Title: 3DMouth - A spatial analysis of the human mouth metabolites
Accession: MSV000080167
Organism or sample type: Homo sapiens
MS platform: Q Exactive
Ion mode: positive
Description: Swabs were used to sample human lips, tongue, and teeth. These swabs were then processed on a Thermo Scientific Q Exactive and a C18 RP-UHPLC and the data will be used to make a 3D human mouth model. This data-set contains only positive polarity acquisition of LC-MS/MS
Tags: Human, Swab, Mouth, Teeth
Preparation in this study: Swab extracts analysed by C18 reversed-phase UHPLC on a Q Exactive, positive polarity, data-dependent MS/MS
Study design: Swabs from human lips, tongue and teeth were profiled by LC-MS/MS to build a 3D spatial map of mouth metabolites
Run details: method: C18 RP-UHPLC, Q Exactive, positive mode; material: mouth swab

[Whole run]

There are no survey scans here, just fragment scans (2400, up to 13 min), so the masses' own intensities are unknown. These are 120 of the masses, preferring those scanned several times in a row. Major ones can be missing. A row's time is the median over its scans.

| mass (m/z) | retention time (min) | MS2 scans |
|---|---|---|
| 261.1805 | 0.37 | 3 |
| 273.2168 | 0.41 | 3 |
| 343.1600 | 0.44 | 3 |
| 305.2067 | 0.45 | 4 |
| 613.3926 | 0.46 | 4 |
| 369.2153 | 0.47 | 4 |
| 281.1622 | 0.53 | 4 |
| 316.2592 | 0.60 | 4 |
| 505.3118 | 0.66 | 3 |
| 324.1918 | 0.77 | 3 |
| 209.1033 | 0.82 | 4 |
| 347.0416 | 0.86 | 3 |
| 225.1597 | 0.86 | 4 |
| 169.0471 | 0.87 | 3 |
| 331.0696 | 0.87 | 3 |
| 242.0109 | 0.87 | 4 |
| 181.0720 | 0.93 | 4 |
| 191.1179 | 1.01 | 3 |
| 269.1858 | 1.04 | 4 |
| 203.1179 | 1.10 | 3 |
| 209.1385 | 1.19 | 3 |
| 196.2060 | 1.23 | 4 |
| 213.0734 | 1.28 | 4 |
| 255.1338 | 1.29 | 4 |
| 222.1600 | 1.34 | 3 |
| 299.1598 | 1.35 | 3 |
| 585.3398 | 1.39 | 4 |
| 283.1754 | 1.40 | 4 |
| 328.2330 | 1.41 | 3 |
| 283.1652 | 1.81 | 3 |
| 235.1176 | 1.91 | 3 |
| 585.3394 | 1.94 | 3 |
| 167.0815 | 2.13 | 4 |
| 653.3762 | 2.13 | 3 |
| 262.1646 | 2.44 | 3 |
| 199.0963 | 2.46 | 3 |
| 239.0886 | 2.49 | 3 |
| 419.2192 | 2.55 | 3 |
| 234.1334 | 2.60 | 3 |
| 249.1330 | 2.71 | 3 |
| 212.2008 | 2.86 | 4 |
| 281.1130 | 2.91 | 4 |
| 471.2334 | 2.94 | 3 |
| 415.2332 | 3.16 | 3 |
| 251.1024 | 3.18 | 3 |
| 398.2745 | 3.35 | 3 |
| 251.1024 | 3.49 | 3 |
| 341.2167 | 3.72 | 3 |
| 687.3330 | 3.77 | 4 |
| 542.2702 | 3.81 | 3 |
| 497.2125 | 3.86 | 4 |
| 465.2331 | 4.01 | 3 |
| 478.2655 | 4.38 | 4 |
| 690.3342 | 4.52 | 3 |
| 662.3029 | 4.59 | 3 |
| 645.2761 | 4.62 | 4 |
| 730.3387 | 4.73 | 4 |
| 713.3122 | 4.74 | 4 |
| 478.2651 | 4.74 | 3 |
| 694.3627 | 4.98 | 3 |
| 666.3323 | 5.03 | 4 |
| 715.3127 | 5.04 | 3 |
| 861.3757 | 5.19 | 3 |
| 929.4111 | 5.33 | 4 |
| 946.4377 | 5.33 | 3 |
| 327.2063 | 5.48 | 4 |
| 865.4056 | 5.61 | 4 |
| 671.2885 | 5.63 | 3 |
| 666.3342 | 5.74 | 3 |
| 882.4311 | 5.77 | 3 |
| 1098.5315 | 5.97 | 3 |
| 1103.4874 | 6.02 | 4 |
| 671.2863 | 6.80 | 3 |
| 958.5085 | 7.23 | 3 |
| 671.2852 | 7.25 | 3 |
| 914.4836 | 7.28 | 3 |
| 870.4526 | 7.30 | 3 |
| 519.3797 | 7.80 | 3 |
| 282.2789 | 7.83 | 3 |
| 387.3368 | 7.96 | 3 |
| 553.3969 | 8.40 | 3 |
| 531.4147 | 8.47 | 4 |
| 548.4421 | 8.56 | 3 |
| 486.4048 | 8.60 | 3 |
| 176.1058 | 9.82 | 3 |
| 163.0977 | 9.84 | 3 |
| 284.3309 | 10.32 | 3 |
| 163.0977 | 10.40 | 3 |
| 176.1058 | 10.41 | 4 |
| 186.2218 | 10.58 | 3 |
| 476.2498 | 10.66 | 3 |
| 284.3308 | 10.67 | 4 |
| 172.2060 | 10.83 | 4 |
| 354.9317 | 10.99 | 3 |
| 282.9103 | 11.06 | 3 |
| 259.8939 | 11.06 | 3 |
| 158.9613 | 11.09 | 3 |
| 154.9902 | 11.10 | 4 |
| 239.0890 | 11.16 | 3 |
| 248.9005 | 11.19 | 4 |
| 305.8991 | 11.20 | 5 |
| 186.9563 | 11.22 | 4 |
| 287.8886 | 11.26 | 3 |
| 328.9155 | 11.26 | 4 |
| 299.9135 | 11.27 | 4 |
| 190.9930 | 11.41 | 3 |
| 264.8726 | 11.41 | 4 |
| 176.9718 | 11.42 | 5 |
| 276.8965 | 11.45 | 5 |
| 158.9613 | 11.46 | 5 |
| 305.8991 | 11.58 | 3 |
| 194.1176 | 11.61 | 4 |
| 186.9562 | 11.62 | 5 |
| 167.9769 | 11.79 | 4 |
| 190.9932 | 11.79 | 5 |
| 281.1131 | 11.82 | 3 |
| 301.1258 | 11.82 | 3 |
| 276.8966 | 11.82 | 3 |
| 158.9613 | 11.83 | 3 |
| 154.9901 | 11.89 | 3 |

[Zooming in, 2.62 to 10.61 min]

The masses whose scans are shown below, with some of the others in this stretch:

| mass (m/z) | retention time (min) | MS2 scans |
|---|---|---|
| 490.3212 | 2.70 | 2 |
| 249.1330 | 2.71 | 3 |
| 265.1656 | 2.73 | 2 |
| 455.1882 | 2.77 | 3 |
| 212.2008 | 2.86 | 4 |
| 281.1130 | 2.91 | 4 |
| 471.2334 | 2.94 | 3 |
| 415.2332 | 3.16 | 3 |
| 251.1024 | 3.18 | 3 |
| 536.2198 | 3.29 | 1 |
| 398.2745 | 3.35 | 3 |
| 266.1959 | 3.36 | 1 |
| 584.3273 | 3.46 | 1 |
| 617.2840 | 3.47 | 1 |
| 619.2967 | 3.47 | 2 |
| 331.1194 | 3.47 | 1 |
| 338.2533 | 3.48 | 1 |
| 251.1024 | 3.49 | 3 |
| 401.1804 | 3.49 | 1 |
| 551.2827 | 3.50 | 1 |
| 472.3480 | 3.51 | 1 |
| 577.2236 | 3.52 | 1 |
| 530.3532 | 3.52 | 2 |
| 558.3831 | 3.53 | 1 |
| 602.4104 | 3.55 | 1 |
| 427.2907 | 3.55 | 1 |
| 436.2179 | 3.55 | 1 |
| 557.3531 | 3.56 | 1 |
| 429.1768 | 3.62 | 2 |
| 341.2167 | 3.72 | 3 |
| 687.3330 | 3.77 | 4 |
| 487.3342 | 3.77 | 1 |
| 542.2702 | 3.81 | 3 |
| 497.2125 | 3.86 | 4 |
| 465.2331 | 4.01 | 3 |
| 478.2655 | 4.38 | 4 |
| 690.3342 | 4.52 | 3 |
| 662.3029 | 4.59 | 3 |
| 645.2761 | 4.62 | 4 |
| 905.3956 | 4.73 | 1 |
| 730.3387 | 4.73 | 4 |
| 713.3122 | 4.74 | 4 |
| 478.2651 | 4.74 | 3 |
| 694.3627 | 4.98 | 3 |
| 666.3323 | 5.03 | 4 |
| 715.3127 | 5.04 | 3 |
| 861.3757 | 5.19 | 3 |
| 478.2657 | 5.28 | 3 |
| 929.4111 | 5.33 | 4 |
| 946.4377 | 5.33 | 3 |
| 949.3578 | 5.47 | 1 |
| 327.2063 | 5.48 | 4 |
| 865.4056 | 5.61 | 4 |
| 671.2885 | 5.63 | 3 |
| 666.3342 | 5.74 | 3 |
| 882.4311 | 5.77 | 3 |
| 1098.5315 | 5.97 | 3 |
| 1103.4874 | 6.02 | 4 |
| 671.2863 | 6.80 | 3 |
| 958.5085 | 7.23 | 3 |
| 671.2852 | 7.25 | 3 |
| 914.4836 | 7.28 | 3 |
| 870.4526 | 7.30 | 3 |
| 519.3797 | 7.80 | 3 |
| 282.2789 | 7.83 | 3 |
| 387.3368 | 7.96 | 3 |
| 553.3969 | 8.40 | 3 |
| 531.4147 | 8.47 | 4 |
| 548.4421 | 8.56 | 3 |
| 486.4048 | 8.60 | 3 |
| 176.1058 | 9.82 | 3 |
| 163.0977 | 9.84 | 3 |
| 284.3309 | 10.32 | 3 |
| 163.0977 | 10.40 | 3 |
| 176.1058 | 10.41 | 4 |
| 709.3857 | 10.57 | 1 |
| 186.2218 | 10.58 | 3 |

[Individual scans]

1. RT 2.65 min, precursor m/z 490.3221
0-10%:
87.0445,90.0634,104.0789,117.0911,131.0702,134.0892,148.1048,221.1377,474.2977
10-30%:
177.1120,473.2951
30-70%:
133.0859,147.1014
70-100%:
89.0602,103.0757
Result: [M+NH4]+ of C21H44O11, probably COCCOCCOCCOCCOCCOCCOCCOCCOCCOCCO. (p = 0.75). Class: Organooxygen compounds.
Chance of each structure for C21H44O11 [M+NH4]+:
COCCOCCOCCOCCOCCOCCOCCOCCOCCOCCO, p=0.75
something else, p=0.25
Peak assignments:
87.0445 C4H7O2+
89.0602 C4H9O2+
103.0757 C5H11O2+ from *CCOCCOC
133.0859 C6H13O3+
147.1014 C7H15O3+ from *CCOCCOCCOC
177.1120 C8H17O4+
473.2951 C21H45O11+ (NH3 lost)

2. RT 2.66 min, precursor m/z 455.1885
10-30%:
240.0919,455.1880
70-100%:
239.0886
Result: Likely metal adduct ion. (p = 0.53)

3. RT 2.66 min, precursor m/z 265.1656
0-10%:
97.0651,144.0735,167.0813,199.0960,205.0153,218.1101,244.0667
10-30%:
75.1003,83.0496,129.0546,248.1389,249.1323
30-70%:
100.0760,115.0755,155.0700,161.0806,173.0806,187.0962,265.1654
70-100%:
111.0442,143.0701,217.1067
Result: Best ion formula, uncertain: C13H21N4O2+. (p = 0.51).
Peak assignments:
83.0496 C5H7O+ (C8H14N4O lost)
97.0651 C6H9O+ (C7H12N4O lost)
100.0760 C5H10NO+ (C8H11N3O lost)
111.0442 C6H7O2+ (C7H14N4 lost)
115.0755 C6H11O2+ (C7H10N4 lost)
167.0813 C8H11N2O2+ (C5H10N2 lost)
248.1389 C13H18N3O2+ (NH3 lost)
265.1654 C13H21N4O2+ (precursor)

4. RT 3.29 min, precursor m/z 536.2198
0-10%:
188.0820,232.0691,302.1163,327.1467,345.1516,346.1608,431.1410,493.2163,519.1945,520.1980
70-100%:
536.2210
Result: Best ion formula, uncertain: C23H35N3NaO10+. This ion alone may not settle the call. (p = 0.68).
Peak assignments:
188.0820 C10H10N3O+
232.0691 C9H11N3NaO3+
493.2163 C22H34N2NaO9+ (HNCO lost)
519.1945 C23H32N2NaO10+ (NH3 lost)
536.2210 C23H35N3NaO10+ (precursor)

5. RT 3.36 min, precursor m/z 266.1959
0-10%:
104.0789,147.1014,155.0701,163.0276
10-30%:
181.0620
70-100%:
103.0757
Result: Ranked ion formulas (unconfirmed): C12H28NO5+, score 0.19.

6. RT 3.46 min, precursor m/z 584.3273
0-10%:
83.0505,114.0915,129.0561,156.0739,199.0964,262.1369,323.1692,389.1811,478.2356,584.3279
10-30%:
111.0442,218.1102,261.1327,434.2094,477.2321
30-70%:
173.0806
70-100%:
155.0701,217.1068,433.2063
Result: Ion C26H50NO13+, likely [M+NH4]+ of C26H46O13; structure open. (p = 0.71).
Chance of each structure for C26H46O13 [M+NH4]+:
CCOCCOCCOC(=O)CCCCC(=O)OCCOCCOC(=O)CCCCC(=O)OCCOCCO (in silico), p=0.12
something else, p=0.88
Peak assignments:
111.0442 C6H7O2+
173.0806 C8H13O4+
199.0964 C10H15O4+
217.1068 C10H17O5+
261.1327 C12H21O6+
323.1692 C14H27O8+
584.3279 C26H50NO13+ (precursor)

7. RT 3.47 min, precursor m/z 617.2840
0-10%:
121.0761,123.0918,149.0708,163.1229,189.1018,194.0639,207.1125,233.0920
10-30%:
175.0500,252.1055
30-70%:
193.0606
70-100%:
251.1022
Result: Best ion formula, uncertain: C30H41N4O10+. (p = 0.84). Class: Benzene and substituted derivatives.
Peak assignments:
123.0918 C7H11N2+
149.0708 C8H9N2O+
175.0500 C9H7N2O2+
189.1018 C11H13N2O+
193.0606 C9H9N2O3+
207.1125 C11H15N2O2+
233.0920 C12H13N2O3+
251.1022 C12H15N2O4+

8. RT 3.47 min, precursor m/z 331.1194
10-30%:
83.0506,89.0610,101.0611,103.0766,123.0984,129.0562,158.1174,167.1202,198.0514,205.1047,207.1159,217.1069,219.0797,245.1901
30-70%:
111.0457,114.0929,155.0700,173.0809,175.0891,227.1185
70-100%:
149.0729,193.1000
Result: Small ions: 103.0766 C5H11O2+, 101.0611 C5H9O2+, 89.0610 C4H9O2+. Commonly read as 89.0610 (polyethylene glycol unit), though other structures fit.

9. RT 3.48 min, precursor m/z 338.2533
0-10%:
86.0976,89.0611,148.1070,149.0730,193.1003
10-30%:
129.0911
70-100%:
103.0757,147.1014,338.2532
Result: Best ion formula, uncertain: C16H36NO6+. (p = 0.57).
Peak assignments:
86.0976 C5H12N+
89.0611 C4H9O2+
103.0757 C5H11O2+
129.0911 C7H13O2+
147.1014 C7H15O3+ (C9H21NO3 lost)
338.2532 C16H36NO6+ (precursor)

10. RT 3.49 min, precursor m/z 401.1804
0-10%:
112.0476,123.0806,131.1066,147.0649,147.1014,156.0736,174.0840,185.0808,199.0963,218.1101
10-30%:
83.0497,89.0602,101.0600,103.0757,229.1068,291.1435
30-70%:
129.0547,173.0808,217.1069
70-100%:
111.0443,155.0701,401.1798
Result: Ion C17H30NaO9+, likely [M+Na]+ of C17H30O9; structure open. This ion alone may not settle the call. (p = 0.77).
Peak assignments:
83.0497 C5H7O+
89.0602 C4H9O2+
101.0600 C5H9O2+
103.0757 C5H11O2+
111.0443 C6H7O2+
123.0806 C8H11O+
129.0547 C6H9O3+
131.1066 C7H15O2+
147.0649 C6H11O4+
147.1014 C7H15O3+
173.0808 C8H13O4+
185.0808 C9H13O4+
199.0963 C10H15O4+
401.1798 C17H30NaO9+ (precursor)

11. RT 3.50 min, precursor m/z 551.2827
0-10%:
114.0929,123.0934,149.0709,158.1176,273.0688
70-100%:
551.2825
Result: Best ion formula, uncertain: C24H48KO11+. This ion alone may not settle the call.

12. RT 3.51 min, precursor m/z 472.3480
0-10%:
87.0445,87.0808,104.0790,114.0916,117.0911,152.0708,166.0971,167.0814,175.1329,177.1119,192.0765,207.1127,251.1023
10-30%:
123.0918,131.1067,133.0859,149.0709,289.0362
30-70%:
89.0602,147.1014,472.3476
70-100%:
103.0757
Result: Ion C22H50NO9+, likely [M+NH4]+ of C22H46O9; structure open. (p = 0.88). Class: Organooxygen compounds.
Chance of each structure for C22H46O9 [M+NH4]+:
CC(C)OCCOCCOCCOCCOCCOCCOCCOCCOC(C)C, p=0.09
CCC(C)COCCOCCOCCOCCOCCOCCOCCOCCOC, p=0.09
CCCCCOCCOCCOCCOCCOCCOCCOCCOCCOC, p=0.07
something else, p=0.75
Peak assignments:
87.0445 C4H7O2+
87.0808 C5H11O+
89.0602 C4H9O2+
103.0757 C5H11O2+
117.0911 C6H13O2+
131.1067 C7H15O2+
133.0859 C6H13O3+
147.1014 C7H15O3+
175.1329 C9H19O3+
177.1119 C8H17O4+
472.3476 C22H50NO9+ (precursor)

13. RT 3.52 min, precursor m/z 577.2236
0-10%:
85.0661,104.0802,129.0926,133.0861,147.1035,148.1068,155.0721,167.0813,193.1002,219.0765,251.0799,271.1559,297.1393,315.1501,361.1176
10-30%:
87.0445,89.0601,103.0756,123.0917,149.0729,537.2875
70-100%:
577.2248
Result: Small ions: 129.0926 C7H13O2+, 123.0917 C7H11N2+, 89.0601 C4H9O2+, 87.0445 C4H7O2+, 85.0661 C5H9O+. Commonly read as 89.0601 (polyethylene glycol unit), though other structures fit.

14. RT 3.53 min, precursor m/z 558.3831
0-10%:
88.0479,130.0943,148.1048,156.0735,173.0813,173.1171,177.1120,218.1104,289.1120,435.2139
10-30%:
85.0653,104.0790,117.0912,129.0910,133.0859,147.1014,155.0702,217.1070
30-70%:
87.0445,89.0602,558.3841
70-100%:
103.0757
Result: Ion C26H56NO11+, likely [M+NH4]+ of C26H52O11; structure open. (p = 0.82).
Chance of each structure:
COCCOCCOCCOCCOCCOCCOCCOCCOCCCCC(=O)OC(C)(C)C as [M+NH4]+ (in silico), p=0.08
CCCNCCOCCOCCOCCOCCOCCOCCOCCOCCOCCOCCOC as [M+H]+, p=0.07
COCCOCCOCCOCCOCCOCCOCCOCCOC(C)C(=O)OC(C)CC(C)C as [M+NH4]+, p=0.03
something else, p=0.82
Peak assignments:
85.0653 C5H9O+
87.0445 C4H7O2+
89.0602 C4H9O2+
103.0757 C5H11O2+
117.0912 C6H13O2+
129.0910 C7H13O2+
133.0859 C6H13O3+
147.1014 C7H15O3+
173.0813 C8H13O4+
173.1171 C9H17O3+
177.1120 C8H17O4+
217.1070 C10H17O5+
558.3841 C26H56NO11+ (precursor)

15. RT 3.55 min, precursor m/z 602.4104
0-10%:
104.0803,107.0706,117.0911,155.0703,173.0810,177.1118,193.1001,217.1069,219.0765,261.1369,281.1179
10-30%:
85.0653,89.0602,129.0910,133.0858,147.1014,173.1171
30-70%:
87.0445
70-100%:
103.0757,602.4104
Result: Best ion formula, uncertain: C28H60NO12+. (p = 0.60).
Chance of each structure for C28H56O12 [M+NH4]+:
C=CCOCCOCCOCCOCCOCCOCCOCCOCCOCCOCCOCCOC(C)C, p=0.11
something else, p=0.89
Peak assignments:
85.0653 C5H9O+
87.0445 C4H7O2+
89.0602 C4H9O2+
103.0757 C5H11O2+
107.0706 C4H11O3+
117.0911 C6H13O2+
129.0910 C7H13O2+
133.0858 C6H13O3+
147.1014 C7H15O3+
173.0810 C8H13O4+
173.1171 C9H17O3+
177.1118 C8H17O4+
217.1069 C10H17O5+
602.4104 C28H60NO12+ (precursor)

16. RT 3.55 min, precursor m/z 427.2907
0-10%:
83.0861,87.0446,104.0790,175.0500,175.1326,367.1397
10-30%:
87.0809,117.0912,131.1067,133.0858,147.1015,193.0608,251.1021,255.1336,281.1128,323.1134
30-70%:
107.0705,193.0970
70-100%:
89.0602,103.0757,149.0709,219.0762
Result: Best ion formula, uncertain: C20H43O9+. Some main peaks are unassigned, so the spectrum may be mixed.

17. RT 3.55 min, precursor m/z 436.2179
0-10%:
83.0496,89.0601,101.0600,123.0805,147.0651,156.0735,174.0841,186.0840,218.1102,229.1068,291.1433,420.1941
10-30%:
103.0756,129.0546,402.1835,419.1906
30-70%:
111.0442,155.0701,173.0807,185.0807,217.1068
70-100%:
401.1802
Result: Ion C19H34NO10+, likely [M+NH4]+ of C19H30O10; structure open. (p = 0.87).
Peak assignments:
83.0496 C5H7O+
89.0601 C4H9O2+
101.0600 C5H9O2+
103.0756 C5H11O2+
111.0442 C6H7O2+
123.0805 C8H11O+
129.0546 C6H9O3+
147.0651 C6H11O4+
173.0807 C8H13O4+
185.0807 C9H13O4+
217.1068 C10H17O5+
229.1068 C11H17O5+
291.1433 C13H23O7+ (C6H11NO3 lost)
401.1802 C19H29O9+ (H2O + NH3 lost)
419.1906 C19H31O10+ (NH3 lost)

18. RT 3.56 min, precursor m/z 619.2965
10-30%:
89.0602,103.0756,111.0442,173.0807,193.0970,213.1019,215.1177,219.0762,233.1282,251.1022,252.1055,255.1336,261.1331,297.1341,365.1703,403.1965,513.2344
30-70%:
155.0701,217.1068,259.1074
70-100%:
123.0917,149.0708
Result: Small ions: 123.0917 C7H11N2+, 89.0602 C4H9O2+.

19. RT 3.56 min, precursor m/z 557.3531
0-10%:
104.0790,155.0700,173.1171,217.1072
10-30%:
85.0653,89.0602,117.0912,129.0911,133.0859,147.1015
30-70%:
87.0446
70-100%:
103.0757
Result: Tentatively C=CCOCCOCCOCCOCCOCCOCCOCCOCCOCCOCCOCCOC (C26H52O12, [M+H]+). (p = 0.61). Class: Organooxygen compounds.
Chance of each structure for C26H52O12 [M+H]+:
C=CCOCCOCCOCCOCCOCCOCCOCCOCCOCCOCCOCCOC, p=0.61
COCCOCCOCCOCCOCCOCCOCCOCCOCCOCCOC1CCCCO1, p=0.06
C=COCCCOCCOCCOCCOCCOCCOCCOCCOCCOCCOCCOC, p=0.03
something else, p=0.30
Peak assignments:
85.0653 C5H9O+
87.0446 C4H7O2+
89.0602 C4H9O2+
103.0757 C5H11O2+
117.0912 C6H13O2+
129.0911 C7H13O2+
133.0859 C6H13O3+
147.1015 C7H15O3+
173.1171 C9H17O3+
217.1072 C10H17O5+

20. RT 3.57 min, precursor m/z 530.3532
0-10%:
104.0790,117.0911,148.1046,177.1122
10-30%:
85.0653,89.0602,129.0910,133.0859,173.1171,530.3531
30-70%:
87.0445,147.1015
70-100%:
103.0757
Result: Tentatively C=CCOCCOCCOCCOCCOCCOCCOCCOCCOCCOCCOC (C24H48O11, [M+NH4]+). (p = 0.52).
Chance of each structure for C24H48O11 [M+NH4]+:
C=CCOCCOCCOCCOCCOCCOCCOCCOCCOCCOCCOC, p=0.52
C=COCCCOCCOCCOCCOCCOCCOCCOCCOCCOCCOC, p=0.03
something else, p=0.45
Peak assignments:
85.0653 C5H9O+
87.0445 C4H7O2+
89.0602 C4H9O2+
103.0757 C5H11O2+
117.0911 C6H13O2+
129.0910 C7H13O2+
133.0859 C6H13O3+
147.1015 C7H15O3+
173.1171 C9H17O3+
177.1122 C8H17O4+
530.3531 C24H52NO11+ (precursor)

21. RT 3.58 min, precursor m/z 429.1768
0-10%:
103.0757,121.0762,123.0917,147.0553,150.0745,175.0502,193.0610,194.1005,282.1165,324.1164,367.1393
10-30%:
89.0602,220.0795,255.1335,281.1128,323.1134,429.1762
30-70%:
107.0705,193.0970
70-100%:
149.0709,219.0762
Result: Best ion formula, uncertain: C21H25N4O6+. (p = 0.56).
Chance of each structure for C21H24N4O6 [M+H]+:
Cc1ccc(NC(=O)Nc2ccc(C)c(NC(=O)OCCOCCO)c2)cc1N=C=O (in silico), p=0.14
something else, p=0.86
Peak assignments:
103.0757 C5H11O2+
107.0705 C4H11O3+
147.0553 C8H7N2O+
149.0709 C8H9N2O+
175.0502 C9H7N2O2+
193.0610 C9H9N2O3+
193.0970 C10H13N2O2+
219.0762 C11H11N2O3+
255.1335 C12H19N2O4+ (C9H6N2O2 lost)
281.1128 C13H17N2O5+ (C8H8N2O lost)
323.1134 C17H15N4O3+ (C4H10O3 lost)
367.1393 C19H19N4O4+ (C2H6O2 lost)
429.1762 C21H25N4O6+ (precursor)

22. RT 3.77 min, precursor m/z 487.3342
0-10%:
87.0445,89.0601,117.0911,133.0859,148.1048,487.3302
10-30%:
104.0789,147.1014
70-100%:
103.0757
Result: Tentatively C=CCOCCOCCOCCOCCOCCOCCOCCOCCOCCOC (C22H44O10, [M+NH4]+). The selected precursor is its M+1 isotope peak. (p = 0.52)

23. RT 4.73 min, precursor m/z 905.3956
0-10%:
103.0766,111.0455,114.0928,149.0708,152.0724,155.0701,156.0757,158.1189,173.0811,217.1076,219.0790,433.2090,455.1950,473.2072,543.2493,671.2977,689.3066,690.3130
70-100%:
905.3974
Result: Ion C40H66NaO21+, likely [M+Na]+ of C40H66O21; structure open. This ion alone may not settle the call. (p = 0.76).
Peak assignments:
103.0766 C5H11O2+
111.0455 C6H7O2+
173.0811 C8H13O4+
217.1076 C10H17O5+
219.0790 C14H12NaO+
433.2090 C20H33O10+
455.1950 C22H31O10+
543.2493 C26H39O12+
905.3974 C40H66NaO21+ (precursor)

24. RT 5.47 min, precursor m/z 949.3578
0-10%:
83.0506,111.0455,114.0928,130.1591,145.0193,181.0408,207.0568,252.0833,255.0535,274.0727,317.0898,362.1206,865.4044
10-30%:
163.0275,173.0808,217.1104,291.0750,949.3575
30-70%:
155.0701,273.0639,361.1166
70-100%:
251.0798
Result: Small ions: 130.1591 C8H20N+, 111.0455 C6H7O2+.

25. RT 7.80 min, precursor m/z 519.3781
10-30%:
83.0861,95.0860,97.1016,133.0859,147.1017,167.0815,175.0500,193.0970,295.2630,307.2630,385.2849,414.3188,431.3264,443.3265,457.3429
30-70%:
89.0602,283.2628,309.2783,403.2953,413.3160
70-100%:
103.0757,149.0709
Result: Small ions: 97.1016 C7H13+, 95.0860 C7H11+, 89.0602 C4H9O2+, 83.0861 C6H11+. Commonly read as 89.0602 (polyethylene glycol unit), though other structures fit.

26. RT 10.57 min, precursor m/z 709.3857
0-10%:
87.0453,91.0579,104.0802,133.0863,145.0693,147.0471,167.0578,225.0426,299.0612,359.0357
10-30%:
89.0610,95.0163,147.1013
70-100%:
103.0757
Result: Small ions: 89.0610 C4H9O2+. Ranked ion formulas (unconfirmed): C34H61O13S+, score 0.18.

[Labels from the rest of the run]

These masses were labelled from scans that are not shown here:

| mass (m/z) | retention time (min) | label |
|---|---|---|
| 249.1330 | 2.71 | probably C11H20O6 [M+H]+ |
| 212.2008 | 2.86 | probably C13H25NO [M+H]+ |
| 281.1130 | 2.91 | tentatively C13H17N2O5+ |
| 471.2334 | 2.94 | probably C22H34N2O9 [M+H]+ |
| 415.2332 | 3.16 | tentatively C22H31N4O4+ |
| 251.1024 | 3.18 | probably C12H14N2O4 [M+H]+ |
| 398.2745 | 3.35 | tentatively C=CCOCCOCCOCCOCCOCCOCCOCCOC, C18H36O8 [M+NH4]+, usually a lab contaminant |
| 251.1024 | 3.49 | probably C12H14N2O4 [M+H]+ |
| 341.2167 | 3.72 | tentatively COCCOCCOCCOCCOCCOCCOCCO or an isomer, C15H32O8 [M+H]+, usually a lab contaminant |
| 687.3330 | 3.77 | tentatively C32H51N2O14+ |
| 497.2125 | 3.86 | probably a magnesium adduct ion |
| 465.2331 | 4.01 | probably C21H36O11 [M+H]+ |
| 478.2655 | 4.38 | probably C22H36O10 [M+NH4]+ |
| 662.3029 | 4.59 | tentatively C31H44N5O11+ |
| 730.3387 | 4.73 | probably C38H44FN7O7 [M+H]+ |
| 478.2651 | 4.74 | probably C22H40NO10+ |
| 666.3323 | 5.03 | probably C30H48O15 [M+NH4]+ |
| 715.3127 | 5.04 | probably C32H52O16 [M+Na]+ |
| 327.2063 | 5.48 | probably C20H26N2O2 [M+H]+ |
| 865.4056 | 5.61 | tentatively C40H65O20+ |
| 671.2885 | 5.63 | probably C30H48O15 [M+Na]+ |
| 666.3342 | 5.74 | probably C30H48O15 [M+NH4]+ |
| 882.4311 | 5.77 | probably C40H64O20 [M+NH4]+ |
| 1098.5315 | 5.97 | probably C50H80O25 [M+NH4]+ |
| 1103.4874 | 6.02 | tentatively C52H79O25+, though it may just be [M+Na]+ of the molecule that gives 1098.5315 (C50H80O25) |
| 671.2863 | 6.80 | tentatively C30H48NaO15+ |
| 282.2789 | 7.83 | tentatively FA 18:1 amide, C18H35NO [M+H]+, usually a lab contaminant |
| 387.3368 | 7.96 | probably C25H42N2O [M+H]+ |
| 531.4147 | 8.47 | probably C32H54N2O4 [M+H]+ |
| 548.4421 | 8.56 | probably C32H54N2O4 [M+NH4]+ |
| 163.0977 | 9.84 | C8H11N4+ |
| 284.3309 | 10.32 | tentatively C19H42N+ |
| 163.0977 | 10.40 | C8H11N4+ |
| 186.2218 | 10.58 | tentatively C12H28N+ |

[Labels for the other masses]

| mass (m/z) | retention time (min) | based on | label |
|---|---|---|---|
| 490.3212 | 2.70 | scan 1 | likely COCCOCCOCCOCCOCCOCCOCCOCCOCCOCCO, C21H44O11 [M+NH4]+, usually a lab contaminant |
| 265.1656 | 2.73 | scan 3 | tentatively C13H21N4O2+ |
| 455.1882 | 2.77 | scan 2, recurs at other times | probably a metal adduct ion (perhaps background, or a peak's tail) |
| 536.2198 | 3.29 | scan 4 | tentatively C23H35N3NaO10+ |
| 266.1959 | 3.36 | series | probably an ethoxylated polymer, in a series 44.026 Da apart in neutral mass |
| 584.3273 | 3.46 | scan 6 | probably C26H46O13 [M+NH4]+ |
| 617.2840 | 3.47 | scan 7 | tentatively C30H41N4O10+ |
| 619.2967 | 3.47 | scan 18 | unassigned |
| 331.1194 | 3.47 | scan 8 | unassigned |
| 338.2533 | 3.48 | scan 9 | tentatively C16H36NO6+, in a PEG-type series, so probably a contaminant |
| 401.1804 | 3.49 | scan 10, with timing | probably C17H30O9 [M+Na]+, though it may just be [M+H-H2O]+ of the molecule that gives 436.2179 (C19H30O10) |
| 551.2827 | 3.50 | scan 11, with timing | probably [M+K]+ of the molecule that gives 530.3532 (tentatively C=CCOCCOCCOCCOCCOCCOCCOCCOCCOCCOCCOC), usually a lab contaminant |
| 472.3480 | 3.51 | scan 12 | probably C22H46O9 [M+NH4]+ |
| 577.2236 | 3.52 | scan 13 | unassigned |
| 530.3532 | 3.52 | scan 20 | tentatively C=CCOCCOCCOCCOCCOCCOCCOCCOCCOCCOCCOC, C24H48O11 [M+NH4]+, usually a lab contaminant |
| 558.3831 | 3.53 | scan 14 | probably C26H52O11 [M+NH4]+, in a PEG-type series, so probably a contaminant |
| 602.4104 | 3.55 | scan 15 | tentatively C28H60NO12+, in a PEG-type series, so probably a contaminant |
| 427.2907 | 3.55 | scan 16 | tentatively C20H43O9+ (the spectrum may be mixed) |
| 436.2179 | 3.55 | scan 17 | probably C19H30O10 [M+NH4]+ |
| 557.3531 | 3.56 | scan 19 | tentatively C=CCOCCOCCOCCOCCOCCOCCOCCOCCOCCOCCOCCOC, C26H52O12 [M+H]+, usually a lab contaminant |
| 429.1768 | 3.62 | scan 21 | tentatively C21H25N4O6+ |
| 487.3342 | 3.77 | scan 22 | perhaps an isotope peak of C22H48NO10+ |
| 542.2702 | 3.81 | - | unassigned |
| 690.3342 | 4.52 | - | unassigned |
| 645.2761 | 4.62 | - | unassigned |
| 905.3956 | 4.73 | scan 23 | probably C40H66O21 [M+Na]+ |
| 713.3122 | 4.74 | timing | probably [M+H-NH3]+ of the molecule that gives 730.3387 (C38H44FN7O7) |
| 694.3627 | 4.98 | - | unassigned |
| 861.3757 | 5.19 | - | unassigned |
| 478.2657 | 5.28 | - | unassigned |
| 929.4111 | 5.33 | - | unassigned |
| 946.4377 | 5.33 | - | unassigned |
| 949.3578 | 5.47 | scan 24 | unassigned |
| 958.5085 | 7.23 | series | probably an ethoxylated polymer, in a series 44.026 Da apart in neutral mass |
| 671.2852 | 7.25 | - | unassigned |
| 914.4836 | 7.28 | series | probably an ethoxylated polymer, in a series 44.026 Da apart in neutral mass |
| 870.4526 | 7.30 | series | probably an ethoxylated polymer, in a series 44.026 Da apart in neutral mass |
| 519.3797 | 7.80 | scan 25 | unassigned |
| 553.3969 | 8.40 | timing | probably [M+Na]+ of the molecule that gives 531.4147 (C32H54N2O4) |
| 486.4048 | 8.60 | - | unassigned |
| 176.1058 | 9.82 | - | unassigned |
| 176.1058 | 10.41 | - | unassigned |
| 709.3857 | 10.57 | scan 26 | unassigned |

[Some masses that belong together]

- At 3.52 min, 2 masses probably come from one molecule, tentatively C=CCOCCOCCOCCOCCOCCOCCOCCOCCOCCOCCOC (C24H48O11), usually a lab contaminant: 530.3532 [M+NH4]+ and 551.2827 [M+K]+.
- At 4.73 min, 2 masses probably come from one molecule, C38H44FN7O7: 730.3387 [M+H]+ and 713.3122 [M+H-NH3]+.
- At 8.47 min, 2 masses probably come from one molecule, C32H54N2O4: 531.4147 [M+H]+ and 553.3969 [M+Na]+.